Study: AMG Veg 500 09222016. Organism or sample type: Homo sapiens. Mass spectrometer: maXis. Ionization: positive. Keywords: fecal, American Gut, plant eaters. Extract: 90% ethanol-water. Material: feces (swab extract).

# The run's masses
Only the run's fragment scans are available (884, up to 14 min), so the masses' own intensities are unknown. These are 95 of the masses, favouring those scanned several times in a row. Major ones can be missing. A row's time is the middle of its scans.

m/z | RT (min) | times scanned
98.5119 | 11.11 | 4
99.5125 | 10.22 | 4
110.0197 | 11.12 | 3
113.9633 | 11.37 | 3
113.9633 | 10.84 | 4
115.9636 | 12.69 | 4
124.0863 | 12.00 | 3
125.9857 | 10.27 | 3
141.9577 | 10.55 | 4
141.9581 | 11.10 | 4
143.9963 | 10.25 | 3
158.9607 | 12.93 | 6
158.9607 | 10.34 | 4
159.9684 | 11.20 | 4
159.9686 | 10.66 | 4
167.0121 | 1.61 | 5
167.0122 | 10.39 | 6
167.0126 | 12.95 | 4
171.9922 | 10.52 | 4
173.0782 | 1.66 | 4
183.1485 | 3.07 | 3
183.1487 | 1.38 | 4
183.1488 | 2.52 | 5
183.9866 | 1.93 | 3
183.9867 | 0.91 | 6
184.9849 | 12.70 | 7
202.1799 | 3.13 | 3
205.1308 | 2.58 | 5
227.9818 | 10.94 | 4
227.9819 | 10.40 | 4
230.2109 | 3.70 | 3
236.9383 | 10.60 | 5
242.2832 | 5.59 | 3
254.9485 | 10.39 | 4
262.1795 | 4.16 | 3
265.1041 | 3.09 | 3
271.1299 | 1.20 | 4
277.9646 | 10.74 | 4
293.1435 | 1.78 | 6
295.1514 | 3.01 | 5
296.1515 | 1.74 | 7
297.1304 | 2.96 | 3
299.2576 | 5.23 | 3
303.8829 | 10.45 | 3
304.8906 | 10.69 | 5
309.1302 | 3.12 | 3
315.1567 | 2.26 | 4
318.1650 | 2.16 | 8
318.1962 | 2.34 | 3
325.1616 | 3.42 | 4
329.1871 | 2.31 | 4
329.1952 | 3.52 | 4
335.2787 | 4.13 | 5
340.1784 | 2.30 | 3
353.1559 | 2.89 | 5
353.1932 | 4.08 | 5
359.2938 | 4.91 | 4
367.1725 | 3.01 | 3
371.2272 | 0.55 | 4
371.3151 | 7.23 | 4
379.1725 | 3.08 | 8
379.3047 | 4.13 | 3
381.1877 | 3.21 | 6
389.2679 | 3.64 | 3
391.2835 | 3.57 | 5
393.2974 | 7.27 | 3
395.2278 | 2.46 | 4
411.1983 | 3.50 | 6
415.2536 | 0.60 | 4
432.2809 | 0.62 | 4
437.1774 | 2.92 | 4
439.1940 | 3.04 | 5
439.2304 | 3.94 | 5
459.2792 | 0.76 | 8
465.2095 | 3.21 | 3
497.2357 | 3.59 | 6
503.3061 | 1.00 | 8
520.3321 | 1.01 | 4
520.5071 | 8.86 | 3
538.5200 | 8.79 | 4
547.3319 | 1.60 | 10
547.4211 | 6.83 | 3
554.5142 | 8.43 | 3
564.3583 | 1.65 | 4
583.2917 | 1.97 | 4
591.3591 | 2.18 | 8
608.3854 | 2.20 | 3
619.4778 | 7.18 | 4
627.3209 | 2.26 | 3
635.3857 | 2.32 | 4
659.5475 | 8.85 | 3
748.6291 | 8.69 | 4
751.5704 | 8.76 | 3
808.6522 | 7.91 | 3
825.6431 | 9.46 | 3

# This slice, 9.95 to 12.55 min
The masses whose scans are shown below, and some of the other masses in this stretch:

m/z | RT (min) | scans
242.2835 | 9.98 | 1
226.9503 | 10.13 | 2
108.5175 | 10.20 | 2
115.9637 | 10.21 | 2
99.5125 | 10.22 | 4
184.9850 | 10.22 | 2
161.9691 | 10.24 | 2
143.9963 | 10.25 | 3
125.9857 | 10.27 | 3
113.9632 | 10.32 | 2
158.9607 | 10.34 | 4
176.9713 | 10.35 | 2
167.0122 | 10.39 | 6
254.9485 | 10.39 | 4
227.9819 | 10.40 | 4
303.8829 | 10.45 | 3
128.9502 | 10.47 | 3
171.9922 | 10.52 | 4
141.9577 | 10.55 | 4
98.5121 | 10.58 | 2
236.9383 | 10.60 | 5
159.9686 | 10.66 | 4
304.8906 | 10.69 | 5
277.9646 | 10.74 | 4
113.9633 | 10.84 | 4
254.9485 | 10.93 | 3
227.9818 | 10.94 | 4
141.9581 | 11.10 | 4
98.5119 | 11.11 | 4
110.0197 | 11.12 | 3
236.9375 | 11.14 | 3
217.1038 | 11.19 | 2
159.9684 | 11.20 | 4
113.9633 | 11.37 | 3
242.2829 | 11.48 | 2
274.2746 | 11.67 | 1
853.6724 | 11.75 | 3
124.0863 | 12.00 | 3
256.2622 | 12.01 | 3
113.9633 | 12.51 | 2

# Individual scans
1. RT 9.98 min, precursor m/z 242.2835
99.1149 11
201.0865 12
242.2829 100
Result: Ion formula probably C16H36N+. A better scan would help confirm this.

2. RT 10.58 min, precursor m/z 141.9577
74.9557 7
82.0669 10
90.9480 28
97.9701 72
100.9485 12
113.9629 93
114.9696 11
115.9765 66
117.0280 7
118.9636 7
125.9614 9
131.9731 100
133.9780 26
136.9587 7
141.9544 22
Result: Likely inorganic or metal-containing ion. Estimated probability 0.80.

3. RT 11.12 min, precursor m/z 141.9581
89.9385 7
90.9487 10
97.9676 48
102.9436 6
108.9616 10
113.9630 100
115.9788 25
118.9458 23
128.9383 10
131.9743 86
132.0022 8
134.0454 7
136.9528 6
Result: Likely inorganic or metal-containing ion. Estimated probability 0.80.

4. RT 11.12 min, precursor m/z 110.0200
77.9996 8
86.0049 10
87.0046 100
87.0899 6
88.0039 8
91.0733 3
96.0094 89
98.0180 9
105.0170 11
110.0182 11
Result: Likely inorganic or metal-containing ion. A better scan would help confirm this. Estimated probability 0.90.

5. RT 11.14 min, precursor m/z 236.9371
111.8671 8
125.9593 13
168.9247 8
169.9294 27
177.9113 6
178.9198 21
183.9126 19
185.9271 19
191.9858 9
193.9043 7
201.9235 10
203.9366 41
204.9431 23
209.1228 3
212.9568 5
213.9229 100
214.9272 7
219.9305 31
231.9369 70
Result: Likely inorganic or metal-containing ion. Estimated probability 0.80.

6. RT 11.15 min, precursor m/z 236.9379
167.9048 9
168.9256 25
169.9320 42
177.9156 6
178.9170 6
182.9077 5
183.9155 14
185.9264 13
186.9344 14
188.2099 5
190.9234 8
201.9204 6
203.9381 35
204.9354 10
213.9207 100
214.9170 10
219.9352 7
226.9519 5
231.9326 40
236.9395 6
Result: Likely inorganic or metal-containing ion. Estimated probability 0.80.

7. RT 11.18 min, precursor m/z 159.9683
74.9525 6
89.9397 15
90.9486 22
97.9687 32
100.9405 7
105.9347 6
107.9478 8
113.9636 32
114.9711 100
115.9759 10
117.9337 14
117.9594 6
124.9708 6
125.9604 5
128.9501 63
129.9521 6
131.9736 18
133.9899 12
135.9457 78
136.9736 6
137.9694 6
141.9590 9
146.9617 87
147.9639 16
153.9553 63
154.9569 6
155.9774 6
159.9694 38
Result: Likely inorganic or metal-containing ion. Estimated probability 0.80.

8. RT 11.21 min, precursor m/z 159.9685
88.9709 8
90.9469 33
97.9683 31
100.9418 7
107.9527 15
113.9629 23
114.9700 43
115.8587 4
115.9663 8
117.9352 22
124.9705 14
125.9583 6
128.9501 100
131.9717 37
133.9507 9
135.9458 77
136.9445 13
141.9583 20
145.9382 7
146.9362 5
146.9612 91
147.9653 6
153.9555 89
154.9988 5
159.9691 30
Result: Likely inorganic or metal-containing ion. Estimated probability 0.80.

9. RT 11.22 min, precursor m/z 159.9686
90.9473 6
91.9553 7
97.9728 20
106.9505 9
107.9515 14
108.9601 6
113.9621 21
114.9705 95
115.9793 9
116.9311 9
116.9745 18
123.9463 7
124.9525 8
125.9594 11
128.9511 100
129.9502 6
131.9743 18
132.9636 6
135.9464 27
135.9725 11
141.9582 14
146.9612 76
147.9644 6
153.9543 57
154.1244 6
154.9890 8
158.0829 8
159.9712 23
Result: Likely inorganic or metal-containing ion. Estimated probability 0.80.

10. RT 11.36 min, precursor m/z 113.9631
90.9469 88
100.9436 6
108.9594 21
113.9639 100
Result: Probably not a sample metabolite as such: iron adduct ion, FeC2H4NO+. A better scan would help confirm this. Estimated probability 0.91.

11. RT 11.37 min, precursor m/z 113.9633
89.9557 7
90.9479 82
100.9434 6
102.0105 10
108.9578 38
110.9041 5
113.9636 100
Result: Likely inorganic or metal-containing ion. Estimated probability 0.80.

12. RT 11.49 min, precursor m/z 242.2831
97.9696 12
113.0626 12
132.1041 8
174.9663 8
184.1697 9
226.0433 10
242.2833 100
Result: Composition C16H36N+; not identified further. A better scan would help confirm this.

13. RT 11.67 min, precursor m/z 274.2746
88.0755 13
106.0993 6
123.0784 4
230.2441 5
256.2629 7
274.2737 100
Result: Tentatively Lauryldiethanolamine, CCCCCCCCCCCCN(CCO)CCO or a related isomer (C16H35NO2, [M+H]+). Estimated probability 0.52.
Ranked candidates: Lauryldiethanolamine, CCCCCCCCCCCCN(CCO)CCO as [M+H]+ 0.48; Palmitic acid, CCCCCCCCCCCCCCCC(=O)O as [M+NH4]+ 0.08; none of these 0.44
Annotated peaks: 88.0755: C4H10NO+ loss of C12H26O; 256.2629: C16H34NO+ loss of H2O; 274.2737: C16H36NO2+ (precursor)

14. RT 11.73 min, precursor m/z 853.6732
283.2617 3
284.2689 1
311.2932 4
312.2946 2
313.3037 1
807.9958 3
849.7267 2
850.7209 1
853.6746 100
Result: Ion formula probably C48H94NaO10+. This ion alone may not settle the call.

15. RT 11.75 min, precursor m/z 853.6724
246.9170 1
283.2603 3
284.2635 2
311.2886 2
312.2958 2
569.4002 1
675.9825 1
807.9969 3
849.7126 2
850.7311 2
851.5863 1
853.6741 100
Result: Ion formula probably C48H94NaO10+. This ion alone may not settle the call.

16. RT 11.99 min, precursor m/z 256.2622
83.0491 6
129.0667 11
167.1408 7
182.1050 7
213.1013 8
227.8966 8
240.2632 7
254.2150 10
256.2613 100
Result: Ion formula probably C16H34NO+. A better scan would help confirm this.

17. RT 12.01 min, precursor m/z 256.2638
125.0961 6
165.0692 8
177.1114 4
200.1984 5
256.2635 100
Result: Ion formula probably C16H34NO+. A better scan would help confirm this.

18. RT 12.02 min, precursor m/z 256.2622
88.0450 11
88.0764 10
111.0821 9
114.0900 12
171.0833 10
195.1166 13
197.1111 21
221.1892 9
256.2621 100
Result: Ion formula probably C16H34NO+. A better scan would help confirm this.

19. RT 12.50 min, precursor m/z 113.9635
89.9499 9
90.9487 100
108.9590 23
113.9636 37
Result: Probably not a sample metabolite as such: iron adduct ion, FeC2H4NO+. A better scan would help confirm this. Estimated probability 0.94.

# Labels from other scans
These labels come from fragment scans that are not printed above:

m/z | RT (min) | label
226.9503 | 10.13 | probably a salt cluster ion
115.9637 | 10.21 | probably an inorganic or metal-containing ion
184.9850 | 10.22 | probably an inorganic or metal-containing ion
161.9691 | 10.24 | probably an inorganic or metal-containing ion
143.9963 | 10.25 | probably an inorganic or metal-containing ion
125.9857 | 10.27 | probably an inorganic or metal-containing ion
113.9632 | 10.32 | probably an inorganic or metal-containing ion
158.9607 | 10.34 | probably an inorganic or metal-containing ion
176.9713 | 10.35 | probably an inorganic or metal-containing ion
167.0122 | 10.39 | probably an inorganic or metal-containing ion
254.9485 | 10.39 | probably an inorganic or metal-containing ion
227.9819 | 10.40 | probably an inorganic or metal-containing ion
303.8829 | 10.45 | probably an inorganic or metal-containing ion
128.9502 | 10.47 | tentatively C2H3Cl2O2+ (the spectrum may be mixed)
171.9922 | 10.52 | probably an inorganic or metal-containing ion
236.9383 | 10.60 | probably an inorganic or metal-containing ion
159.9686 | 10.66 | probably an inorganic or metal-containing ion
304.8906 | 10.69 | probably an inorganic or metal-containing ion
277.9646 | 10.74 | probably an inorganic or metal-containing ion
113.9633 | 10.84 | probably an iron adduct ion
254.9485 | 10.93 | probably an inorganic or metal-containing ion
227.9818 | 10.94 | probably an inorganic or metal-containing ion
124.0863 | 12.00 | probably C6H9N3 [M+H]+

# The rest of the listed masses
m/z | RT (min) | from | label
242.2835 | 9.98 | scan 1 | tentatively C16H36N+
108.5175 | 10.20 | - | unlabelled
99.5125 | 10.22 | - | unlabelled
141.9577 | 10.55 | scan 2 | probably an inorganic or metal-containing ion
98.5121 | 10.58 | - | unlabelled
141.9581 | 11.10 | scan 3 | probably an inorganic or metal-containing ion
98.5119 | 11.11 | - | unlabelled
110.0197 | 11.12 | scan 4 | probably an inorganic or metal-containing ion
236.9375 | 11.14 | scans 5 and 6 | probably an inorganic or metal-containing ion
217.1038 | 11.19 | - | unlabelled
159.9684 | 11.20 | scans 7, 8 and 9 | probably an inorganic or metal-containing ion
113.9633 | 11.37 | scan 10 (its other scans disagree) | probably an iron adduct ion
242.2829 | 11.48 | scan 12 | probably C16H36N+
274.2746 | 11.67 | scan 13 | tentatively Lauryldiethanolamine or an isomer, C16H35NO2 [M+H]+, usually a lab contaminant
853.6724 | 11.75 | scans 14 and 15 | tentatively C48H94NaO10+
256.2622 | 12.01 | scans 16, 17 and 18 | tentatively C16H34NO+
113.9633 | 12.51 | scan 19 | probably an iron adduct ion